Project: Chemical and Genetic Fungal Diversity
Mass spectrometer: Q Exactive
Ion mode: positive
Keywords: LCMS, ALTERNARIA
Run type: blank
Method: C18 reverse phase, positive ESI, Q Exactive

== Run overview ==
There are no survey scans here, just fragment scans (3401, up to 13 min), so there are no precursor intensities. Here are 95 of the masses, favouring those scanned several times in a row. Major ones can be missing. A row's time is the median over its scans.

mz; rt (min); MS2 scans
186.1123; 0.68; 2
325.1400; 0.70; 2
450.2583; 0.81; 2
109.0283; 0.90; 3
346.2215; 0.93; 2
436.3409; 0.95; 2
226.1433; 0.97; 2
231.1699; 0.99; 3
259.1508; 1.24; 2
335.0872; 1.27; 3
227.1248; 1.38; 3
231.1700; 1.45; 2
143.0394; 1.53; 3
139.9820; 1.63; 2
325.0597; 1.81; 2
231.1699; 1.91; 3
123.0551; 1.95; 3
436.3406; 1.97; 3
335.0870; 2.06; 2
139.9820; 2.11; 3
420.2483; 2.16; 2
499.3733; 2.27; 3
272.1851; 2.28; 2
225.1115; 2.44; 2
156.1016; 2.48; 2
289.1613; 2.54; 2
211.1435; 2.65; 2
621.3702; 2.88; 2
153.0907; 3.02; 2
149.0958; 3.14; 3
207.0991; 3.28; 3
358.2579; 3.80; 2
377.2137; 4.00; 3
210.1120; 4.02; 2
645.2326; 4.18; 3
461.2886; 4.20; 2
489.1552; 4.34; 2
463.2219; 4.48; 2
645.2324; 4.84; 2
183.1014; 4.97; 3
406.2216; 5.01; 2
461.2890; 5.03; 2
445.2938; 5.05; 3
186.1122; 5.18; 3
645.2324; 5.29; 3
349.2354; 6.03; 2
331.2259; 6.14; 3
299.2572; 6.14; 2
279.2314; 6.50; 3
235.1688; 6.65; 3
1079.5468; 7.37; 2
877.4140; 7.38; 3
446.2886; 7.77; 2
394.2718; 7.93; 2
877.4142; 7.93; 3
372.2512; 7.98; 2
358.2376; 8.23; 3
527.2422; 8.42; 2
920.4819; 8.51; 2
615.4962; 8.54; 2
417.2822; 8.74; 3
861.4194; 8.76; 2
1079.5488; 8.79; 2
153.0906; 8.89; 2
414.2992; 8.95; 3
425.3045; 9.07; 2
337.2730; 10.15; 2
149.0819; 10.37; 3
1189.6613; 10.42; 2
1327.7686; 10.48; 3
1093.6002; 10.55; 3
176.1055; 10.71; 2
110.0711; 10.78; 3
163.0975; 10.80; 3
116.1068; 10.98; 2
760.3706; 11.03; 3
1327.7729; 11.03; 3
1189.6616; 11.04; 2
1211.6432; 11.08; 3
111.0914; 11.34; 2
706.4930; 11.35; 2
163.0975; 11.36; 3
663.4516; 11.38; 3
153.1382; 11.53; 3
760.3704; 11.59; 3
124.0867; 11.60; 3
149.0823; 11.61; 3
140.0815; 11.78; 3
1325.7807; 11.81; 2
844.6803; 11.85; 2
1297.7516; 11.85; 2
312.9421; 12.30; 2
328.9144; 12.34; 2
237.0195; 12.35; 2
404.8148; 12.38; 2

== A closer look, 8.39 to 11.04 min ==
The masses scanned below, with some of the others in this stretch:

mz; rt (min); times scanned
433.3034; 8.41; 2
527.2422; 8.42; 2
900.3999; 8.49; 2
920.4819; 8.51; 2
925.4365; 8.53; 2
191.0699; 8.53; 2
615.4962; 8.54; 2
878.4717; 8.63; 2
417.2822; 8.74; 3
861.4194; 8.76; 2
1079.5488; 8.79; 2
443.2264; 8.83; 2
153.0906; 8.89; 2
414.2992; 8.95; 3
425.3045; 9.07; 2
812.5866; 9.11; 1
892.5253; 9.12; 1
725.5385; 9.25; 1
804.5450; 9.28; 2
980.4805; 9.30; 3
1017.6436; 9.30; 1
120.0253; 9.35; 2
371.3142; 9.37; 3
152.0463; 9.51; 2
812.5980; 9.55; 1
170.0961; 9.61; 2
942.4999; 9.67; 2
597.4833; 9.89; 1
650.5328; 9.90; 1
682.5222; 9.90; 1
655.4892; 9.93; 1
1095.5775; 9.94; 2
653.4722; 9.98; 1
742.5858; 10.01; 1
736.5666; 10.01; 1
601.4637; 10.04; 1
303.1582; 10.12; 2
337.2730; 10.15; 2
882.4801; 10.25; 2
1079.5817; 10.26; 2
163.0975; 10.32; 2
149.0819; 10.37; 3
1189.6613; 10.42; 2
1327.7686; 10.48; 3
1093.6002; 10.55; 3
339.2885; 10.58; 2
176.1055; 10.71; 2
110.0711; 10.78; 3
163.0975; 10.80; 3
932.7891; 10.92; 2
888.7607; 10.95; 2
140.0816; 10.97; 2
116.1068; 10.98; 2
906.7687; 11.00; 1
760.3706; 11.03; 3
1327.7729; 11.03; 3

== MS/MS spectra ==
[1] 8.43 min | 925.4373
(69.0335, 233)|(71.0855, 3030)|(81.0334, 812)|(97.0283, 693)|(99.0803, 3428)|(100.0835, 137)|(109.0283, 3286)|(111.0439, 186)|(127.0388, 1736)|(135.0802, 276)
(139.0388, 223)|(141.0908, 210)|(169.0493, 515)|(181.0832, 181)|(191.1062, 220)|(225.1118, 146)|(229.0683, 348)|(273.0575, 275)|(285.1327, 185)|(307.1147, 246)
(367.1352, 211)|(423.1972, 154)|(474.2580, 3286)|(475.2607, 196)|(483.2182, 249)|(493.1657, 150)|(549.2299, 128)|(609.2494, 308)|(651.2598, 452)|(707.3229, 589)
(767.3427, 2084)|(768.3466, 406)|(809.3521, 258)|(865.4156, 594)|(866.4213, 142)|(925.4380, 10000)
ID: Tentative composition C44H70NaO19+. (p = 0.69).
Annotated peaks: 69.0335 = C4H5O+; 71.0855 = C5H11+; 81.0334 = C5H5O+; 97.0283 = C5H5O2+; 99.0803 = C6H11O+; 109.0283 = C6H5O2+; 111.0439 = C6H7O2+; 127.0388 = C6H7O3+; 135.0802 = C9H11O+; 139.0388 = C7H7O3+; 141.0908 = C8H13O2+; 169.0493 = C8H9O4+; 181.0832 = C8H14NaO3+; 191.1062 = C12H15O2+; 225.1118 = C12H17O4+; 229.0683 = C8H14NaO6+; 273.0575 = C9H14NaO8+; 285.1327 = C14H21O6+; 307.1147 = C14H20NaO6+; 367.1352 = C16H24NaO8+; 423.1972 = C20H32NaO8+; 474.2580 = C25H39NaO7+•; 483.2182 = C22H36NaO10+; 493.1657 = C22H30NaO11+; 609.2494 = C28H42NaO13+; 651.2598 = C30H44NaO14+; 707.3229 = C34H52NaO14+; 767.3427 = C36H56NaO16+; 809.3521 = C38H58NaO17+; 865.4156 = C42H66NaO17+ (loss of C2H4O2); 925.4380 = precursor

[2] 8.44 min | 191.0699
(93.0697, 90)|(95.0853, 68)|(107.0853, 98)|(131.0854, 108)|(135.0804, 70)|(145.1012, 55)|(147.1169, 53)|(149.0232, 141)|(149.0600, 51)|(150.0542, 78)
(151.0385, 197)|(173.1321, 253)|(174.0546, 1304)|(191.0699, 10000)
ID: Reads as calcium adduct ion (CaC5H15N2O3+). (p = 0.57)

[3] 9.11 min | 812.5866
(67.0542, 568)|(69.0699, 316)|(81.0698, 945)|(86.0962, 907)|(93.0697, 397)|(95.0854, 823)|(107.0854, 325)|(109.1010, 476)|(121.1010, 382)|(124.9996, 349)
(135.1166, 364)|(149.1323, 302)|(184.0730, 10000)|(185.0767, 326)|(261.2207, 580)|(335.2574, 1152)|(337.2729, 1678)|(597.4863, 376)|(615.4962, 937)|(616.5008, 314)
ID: Fragments with one fitting formula: 95.0854 C7H11+, 86.0962 C5H12N+, 81.0698 C6H9+, 67.0542 C5H7+.

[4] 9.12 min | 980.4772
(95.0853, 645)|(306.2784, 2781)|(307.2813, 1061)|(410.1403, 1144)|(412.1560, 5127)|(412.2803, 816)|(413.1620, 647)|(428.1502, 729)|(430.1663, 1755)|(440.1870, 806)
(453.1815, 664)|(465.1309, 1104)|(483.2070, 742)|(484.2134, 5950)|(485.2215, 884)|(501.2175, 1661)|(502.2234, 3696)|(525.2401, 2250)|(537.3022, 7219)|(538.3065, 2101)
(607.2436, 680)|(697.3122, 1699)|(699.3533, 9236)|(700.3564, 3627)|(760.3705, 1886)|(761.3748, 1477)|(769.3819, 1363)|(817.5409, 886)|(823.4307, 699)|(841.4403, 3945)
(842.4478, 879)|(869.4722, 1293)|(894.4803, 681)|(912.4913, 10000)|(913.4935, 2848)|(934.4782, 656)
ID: Fragments with one fitting formula: 95.0853 C7H11+.

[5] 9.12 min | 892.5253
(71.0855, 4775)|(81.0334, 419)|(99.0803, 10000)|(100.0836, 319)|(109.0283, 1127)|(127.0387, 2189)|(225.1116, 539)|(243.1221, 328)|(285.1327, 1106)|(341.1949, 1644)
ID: Tentative composition C44H78NO17+. (p = 0.62).
Annotated peaks: 71.0855 = C5H11+; 81.0334 = C5H5O+; 99.0803 = C6H11O+; 109.0283 = C6H5O2+; 127.0387 = C6H7O3+; 225.1116 = C12H17O4+; 285.1327 = C14H21O6+; 341.1949 = C18H29O6+

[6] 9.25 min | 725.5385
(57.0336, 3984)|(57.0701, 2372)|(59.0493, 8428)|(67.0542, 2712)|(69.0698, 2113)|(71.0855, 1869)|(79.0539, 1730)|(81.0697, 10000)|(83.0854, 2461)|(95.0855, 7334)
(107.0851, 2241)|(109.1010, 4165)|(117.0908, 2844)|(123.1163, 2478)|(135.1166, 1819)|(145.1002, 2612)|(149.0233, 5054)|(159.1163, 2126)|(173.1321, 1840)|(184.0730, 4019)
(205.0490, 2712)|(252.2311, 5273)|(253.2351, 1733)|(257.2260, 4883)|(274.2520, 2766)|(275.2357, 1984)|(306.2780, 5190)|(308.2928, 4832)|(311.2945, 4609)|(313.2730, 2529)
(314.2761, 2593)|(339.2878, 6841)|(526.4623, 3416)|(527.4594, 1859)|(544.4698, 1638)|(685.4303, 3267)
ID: Fragments with one fitting formula: 173.1321 C13H17+, 159.1163 C12H15+, 135.1166 C10H15+, 123.1163 C9H15+, 117.0908 C6H13O2+, 109.1010 C8H13+, 107.0851 C8H11+, 95.0855 C7H11+, 83.0854 C6H11+, 81.0697 C6H9+, 79.0539 C6H7+, 71.0855 C5H11+, 69.0698 C5H9+, 67.0542 C5H7+, 59.0493 C3H7O+, 57.0701 C4H9+, 57.0336 C3H5O+.

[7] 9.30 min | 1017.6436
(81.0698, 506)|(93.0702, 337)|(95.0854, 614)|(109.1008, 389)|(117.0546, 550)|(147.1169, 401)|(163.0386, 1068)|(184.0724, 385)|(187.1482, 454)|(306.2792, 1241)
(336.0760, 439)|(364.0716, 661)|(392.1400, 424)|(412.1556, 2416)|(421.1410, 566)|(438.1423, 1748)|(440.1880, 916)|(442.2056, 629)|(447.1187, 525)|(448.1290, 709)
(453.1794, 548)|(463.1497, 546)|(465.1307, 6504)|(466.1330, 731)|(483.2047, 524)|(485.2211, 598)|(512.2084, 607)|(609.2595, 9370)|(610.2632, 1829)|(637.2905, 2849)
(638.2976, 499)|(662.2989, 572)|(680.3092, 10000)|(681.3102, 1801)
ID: Fragments with one fitting formula: 117.0546 C5H9O3+, 95.0854 C7H11+, 81.0698 C6H9+.

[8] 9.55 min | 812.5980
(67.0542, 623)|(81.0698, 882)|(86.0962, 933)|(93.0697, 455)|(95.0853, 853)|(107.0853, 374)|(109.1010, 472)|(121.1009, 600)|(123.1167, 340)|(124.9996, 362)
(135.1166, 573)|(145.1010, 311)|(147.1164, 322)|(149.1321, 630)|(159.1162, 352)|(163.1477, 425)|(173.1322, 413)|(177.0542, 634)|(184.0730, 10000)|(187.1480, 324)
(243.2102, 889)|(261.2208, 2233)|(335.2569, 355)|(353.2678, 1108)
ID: Fragments with one fitting formula: 149.1321 C11H17+, 135.1166 C10H15+, 121.1009 C9H13+, 95.0853 C7H11+, 86.0962 C5H12N+, 81.0698 C6H9+, 67.0542 C5H7+.

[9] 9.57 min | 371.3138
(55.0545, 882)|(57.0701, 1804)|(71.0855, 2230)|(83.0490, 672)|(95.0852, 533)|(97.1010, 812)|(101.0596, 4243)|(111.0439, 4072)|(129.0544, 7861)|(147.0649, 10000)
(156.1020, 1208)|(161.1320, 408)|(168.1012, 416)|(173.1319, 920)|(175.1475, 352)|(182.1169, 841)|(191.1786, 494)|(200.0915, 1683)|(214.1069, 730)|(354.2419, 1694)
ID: Likely Di(2-ethylhexyl) adipate, CCCCC(CC)COC(=O)CCCCC(=O)OCC(CC)CCCC (C22H42O4, [M+H]+). (p = 0.86).
Annotated peaks: 55.0545 = C4H7+; 57.0701 = C4H9+ from *CCCC; 71.0855 = C5H11+; 83.0490 = C5H7O+; 95.0852 = C7H11+; 97.1010 = C7H13+; 101.0596 = C5H9O2+; 111.0439 = C6H7O2+; 129.0544 = C6H9O3+; 147.0649 = C6H11O4+; 161.1320 = C12H17+; 173.1319 = C13H17+; 191.1786 = C14H23+
Chance of each structure for C22H42O4 [M+H]+: Di(2-ethylhexyl) adipate, CCCCC(CC)COC(=O)CCCCC(=O)OCC(CC)CCCC 0.86; none of these 0.14

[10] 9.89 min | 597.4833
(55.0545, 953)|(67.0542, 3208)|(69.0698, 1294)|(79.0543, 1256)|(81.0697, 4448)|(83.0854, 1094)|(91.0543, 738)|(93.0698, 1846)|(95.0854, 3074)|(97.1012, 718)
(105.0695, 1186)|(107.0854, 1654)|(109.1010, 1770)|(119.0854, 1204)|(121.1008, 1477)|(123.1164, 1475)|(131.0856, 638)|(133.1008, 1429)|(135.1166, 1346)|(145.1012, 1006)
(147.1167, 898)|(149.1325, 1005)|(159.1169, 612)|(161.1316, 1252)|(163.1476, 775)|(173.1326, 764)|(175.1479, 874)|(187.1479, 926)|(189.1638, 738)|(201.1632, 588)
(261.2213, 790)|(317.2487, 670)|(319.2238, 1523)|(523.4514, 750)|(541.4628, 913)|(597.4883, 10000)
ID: Tentative composition C39H65O4+. Another ion of the same compound would help confirm this. (p = 0.81).
Annotated peaks: 55.0545 = C4H7+; 67.0542 = C5H7+; 69.0698 = C5H9+; 79.0543 = C6H7+; 81.0697 = C6H9+; 83.0854 = C6H11+; 91.0543 = C7H7+; 93.0698 = C7H9+; 95.0854 = C7H11+; 97.1012 = C7H13+; 105.0695 = C8H9+; 107.0854 = C8H11+; 109.1010 = C8H13+; 119.0854 = C9H11+; 121.1008 = C9H13+; 123.1164 = C9H15+; 131.0856 = C10H11+; 133.1008 = C10H13+; 135.1166 = C10H15+; 145.1012 = C11H13+; 147.1167 = C11H15+; 149.1325 = C11H17+; 159.1169 = C12H15+; 161.1316 = C12H17+; 163.1476 = C12H19+; 173.1326 = C13H17+; 175.1479 = C13H19+; 187.1479 = C14H19+; 189.1638 = C14H21+; 201.1632 = C15H21+; 261.2213 = C18H29O+; 523.4514 = C36H59O2+ (loss of C3H6O2); 597.4883 = precursor

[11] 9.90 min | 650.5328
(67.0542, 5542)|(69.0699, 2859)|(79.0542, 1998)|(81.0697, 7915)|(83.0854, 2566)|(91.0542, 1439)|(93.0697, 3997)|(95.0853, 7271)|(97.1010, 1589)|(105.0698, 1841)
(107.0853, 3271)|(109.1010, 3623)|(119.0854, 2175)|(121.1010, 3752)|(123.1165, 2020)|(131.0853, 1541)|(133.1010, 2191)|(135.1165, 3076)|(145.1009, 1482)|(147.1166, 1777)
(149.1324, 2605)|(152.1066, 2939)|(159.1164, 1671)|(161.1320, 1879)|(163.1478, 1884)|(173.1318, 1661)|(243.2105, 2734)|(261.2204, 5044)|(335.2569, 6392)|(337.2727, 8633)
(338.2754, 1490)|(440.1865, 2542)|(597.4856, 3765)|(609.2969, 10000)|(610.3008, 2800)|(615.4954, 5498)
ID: The ion is C39H72NO6+. A better scan would help confirm this. (p = 0.91).
Annotated peaks: 67.0542 = C5H7+; 69.0699 = C5H9+; 79.0542 = C6H7+; 81.0697 = C6H9+; 83.0854 = C6H11+; 91.0542 = C7H7+; 93.0697 = C7H9+; 95.0853 = C7H11+; 97.1010 = C7H13+; 105.0698 = C8H9+; 107.0853 = C8H11+; 109.1010 = C8H13+; 119.0854 = C9H11+; 121.1010 = C9H13+; 123.1165 = C9H15+; 131.0853 = C10H11+; 133.1010 = C10H13+; 135.1165 = C10H15+; 145.1009 = C11H13+; 147.1166 = C11H15+; 149.1324 = C11H17+; 152.1066 = C9H14NO+; 159.1164 = C12H15+; 161.1320 = C12H17+; 163.1478 = C12H19+; 173.1318 = C13H17+; 243.2105 = C18H27+; 261.2204 = C18H29O+; 335.2569 = C21H35O3+; 337.2727 = C21H37O3+; 597.4856 = C39H65O4+ (loss of 2 H2O + NH3); 615.4954 = C39H67O5+ (loss of H2O + NH3)

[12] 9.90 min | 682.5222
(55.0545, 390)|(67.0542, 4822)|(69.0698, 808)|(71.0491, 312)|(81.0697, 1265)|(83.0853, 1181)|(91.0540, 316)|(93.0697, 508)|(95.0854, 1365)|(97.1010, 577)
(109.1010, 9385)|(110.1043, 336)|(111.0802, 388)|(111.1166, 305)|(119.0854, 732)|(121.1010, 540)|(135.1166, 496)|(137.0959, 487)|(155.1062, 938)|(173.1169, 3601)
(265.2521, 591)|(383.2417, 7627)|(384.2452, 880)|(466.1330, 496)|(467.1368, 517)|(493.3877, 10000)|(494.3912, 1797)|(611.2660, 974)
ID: Tentative composition C39H72NO8+.
Annotated peaks: 67.0542 = C5H7+; 69.0698 = C5H9+; 81.0697 = C6H9+; 83.0853 = C6H11+; 93.0697 = C7H9+; 95.0854 = C7H11+; 97.1010 = C7H13+; 109.1010 = C8H13+; 119.0854 = C9H11+; 121.1010 = C9H13+; 135.1166 = C10H15+; 137.0959 = C9H13O+; 155.1062 = C9H15O2+; 173.1169 = C9H17O3+; 265.2521 = C18H33O+; 383.2417 = C21H35O6+; 493.3877 = C30H53O5+

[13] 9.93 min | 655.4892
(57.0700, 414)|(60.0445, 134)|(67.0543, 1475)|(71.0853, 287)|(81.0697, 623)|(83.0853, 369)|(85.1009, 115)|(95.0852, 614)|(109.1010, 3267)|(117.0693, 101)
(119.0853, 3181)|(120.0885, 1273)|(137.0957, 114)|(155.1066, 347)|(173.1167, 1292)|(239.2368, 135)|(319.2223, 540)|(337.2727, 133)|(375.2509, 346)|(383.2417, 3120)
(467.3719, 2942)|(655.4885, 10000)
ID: Tentative composition C39H68NaO6+.
Annotated peaks: 57.0700 = C4H9+; 67.0543 = C5H7+; 71.0853 = C5H11+; 81.0697 = C6H9+; 83.0853 = C6H11+; 95.0852 = C7H11+; 109.1010 = C8H13+; 119.0853 = C9H11+; 155.1066 = C9H15O2+; 173.1167 = C9H17O3+; 239.2368 = C16H31O+; 337.2727 = C21H37O3+; 383.2417 = C21H35O6+; 467.3719 = C28H51O5+; 655.4885 = precursor

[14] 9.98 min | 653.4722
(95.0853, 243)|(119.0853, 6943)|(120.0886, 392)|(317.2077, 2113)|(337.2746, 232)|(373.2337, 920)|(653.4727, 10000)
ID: Ion C39H66NaO6+, likely [M+Na]+ of C39H66O6; structure open. (p = 0.87).
Annotated peaks: 119.0853 = C9H11+; 317.2077 = C18H30NaO3+; 373.2337 = C21H34NaO4+; 653.4727 = precursor

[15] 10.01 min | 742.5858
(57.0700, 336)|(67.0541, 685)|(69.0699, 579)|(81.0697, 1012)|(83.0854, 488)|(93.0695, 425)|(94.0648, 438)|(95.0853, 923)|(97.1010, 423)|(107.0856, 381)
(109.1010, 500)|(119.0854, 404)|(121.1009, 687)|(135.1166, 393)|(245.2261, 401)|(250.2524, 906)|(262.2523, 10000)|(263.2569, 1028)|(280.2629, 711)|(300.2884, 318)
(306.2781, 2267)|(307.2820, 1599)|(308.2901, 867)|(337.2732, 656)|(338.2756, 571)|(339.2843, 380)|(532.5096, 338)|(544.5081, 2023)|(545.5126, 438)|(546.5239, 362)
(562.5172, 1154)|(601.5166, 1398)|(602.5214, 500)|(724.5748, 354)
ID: Fragments with one fitting formula: 121.1009 C9H13+, 109.1010 C8H13+, 95.0853 C7H11+, 81.0697 C6H9+, 69.0699 C5H9+, 67.0541 C5H7+.

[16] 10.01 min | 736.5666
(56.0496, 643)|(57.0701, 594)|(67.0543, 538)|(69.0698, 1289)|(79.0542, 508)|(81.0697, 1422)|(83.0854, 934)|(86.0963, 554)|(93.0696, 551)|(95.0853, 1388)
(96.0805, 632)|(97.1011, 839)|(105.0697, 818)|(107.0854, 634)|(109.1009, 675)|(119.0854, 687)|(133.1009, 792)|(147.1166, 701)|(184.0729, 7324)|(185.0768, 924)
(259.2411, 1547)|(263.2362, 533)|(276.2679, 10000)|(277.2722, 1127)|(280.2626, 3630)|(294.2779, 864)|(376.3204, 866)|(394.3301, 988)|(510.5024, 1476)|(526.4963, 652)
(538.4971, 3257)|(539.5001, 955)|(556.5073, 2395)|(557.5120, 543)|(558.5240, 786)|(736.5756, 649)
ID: Fragments with one fitting formula: 147.1166 C11H15+, 133.1009 C10H13+, 119.0854 C9H11+, 109.1009 C8H13+, 107.0854 C8H11+, 105.0697 C8H9+, 97.1011 C7H13+, 96.0805 C6H10N+, 95.0853 C7H11+, 93.0696 C7H9+, 86.0963 C5H12N+, 83.0854 C6H11+, 81.0697 C6H9+, 79.0542 C6H7+, 69.0698 C5H9+, 67.0543 C5H7+, 57.0701 C4H9+, 56.0496 C3H6N+.

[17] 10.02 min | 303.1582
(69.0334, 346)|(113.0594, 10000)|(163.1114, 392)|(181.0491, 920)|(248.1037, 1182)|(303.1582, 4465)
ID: Ion C18H23O4+, likely [M+H]+ of C18H22O4; structure open. (p = 0.85).
Annotated peaks: 113.0594 = C6H9O2+; 181.0491 = C9H9O4+; 248.1037 = C14H16O4+•; 303.1582 = precursor
Chance of each structure for C18H22O4 [M+H]+: Solanapyrone A, COc1cc(C2C(C)C=CC3CCCCC32)oc(=O)c1C=O 0.15; prosolanapyrone III, CC=CC=CCCCCC=Cc1cc(OC)c(C=O)c(=O)o1 0.10; C=C1CCC(=C(C)C)CC1CC1=C(O)C(=O)C(OC)=CC1=O 0.04; none of these 0.71

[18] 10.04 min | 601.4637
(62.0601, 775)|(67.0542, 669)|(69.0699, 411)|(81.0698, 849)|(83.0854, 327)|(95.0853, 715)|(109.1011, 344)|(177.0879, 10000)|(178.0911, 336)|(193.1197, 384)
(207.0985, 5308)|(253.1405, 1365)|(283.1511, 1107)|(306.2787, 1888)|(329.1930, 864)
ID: Fragments with one fitting formula: 95.0853 C7H11+, 81.0698 C6H9+, 67.0542 C5H7+, 62.0601 C2H8NO+.

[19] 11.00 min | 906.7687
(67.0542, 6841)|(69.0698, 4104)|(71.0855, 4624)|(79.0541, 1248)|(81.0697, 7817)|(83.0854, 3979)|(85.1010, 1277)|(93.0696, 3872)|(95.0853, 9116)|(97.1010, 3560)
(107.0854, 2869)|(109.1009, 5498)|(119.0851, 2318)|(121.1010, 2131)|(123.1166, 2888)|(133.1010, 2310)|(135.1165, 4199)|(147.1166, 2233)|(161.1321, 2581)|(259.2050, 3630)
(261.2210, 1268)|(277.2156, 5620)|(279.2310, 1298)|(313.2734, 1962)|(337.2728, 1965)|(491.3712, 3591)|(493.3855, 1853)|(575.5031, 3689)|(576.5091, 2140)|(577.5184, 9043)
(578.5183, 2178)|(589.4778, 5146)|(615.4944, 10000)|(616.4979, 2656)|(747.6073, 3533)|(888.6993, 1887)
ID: The ion is C55H104NO8+. (p = 0.93). Likely class: Glycerolipids.
Annotated peaks: 67.0542 = C5H7+; 69.0698 = C5H9+; 71.0855 = C5H11+; 79.0541 = C6H7+; 81.0697 = C6H9+; 83.0854 = C6H11+; 85.1010 = C6H13+; 93.0696 = C7H9+; 95.0853 = C7H11+; 97.1010 = C7H13+; 107.0854 = C8H11+; 109.1009 = C8H13+; 119.0851 = C9H11+; 121.1010 = C9H13+; 123.1166 = C9H15+; 133.1010 = C10H13+; 135.1165 = C10H15+; 147.1166 = C11H15+; 161.1321 = C12H17+; 259.2050 = C18H27O+; 261.2210 = C18H29O+; 277.2156 = C18H29O2+; 279.2310 = C18H31O2+; 313.2734 = C19H37O3+; 337.2728 = C21H37O3+; 491.3712 = C30H51O5+; 575.5031 = C37H67O4+; 576.5091 = C37H68O4+•; 577.5184 = C37H69O4+

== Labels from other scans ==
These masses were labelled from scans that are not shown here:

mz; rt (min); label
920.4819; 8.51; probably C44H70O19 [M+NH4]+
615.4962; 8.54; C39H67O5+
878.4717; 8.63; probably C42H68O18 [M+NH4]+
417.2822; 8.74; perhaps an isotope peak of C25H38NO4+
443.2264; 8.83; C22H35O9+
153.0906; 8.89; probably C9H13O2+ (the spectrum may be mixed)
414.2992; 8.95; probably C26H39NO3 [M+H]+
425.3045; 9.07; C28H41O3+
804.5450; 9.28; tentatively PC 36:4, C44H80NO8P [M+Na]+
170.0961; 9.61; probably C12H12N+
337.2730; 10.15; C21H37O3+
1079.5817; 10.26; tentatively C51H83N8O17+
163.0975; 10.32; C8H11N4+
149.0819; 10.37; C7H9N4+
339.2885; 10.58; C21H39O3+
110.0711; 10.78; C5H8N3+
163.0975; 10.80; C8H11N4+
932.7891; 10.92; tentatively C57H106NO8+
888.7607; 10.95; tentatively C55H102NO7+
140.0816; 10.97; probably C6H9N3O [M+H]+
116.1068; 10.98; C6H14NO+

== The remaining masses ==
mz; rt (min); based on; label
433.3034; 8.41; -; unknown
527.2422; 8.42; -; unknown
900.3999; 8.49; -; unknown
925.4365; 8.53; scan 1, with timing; probably [M+Na]+ of the molecule that gives 920.4819 (C44H70O19)
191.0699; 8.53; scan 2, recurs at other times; probably a calcium adduct ion (perhaps background, or a peak's tail)
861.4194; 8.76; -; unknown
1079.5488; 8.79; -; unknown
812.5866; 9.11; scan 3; unknown
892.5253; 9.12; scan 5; tentatively C44H78NO17+
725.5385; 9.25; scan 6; unknown
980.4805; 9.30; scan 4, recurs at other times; unknown (perhaps background, or a peak's tail)
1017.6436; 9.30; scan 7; unknown
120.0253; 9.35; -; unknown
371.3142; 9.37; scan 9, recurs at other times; likely Di(2-ethylhexyl) adipate, C22H42O4 [M+H]+, usually a lab contaminant (perhaps background, or a peak's tail)
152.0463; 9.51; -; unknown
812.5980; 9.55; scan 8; unknown
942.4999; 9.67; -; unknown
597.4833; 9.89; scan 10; tentatively C39H65O4+
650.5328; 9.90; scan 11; probably C39H72NO6+
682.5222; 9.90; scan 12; tentatively C39H72NO8+
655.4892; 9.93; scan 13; tentatively C39H68NaO6+
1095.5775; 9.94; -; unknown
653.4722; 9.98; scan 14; probably C39H66O6 [M+Na]+
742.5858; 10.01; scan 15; unknown
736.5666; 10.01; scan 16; unknown
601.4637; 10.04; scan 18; unknown
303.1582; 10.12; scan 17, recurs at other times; probably C18H22O4 [M+H]+ (perhaps background, or a peak's tail)
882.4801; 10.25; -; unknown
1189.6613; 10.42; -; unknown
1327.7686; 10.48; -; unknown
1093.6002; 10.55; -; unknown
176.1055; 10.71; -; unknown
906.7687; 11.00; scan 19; C55H104NO8+
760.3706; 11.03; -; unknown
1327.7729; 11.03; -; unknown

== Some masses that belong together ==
- At 8.51 min, 2 masses probably come from one molecule, C44H70O19: 920.4819 [M+NH4]+ and 925.4365 [M+Na]+.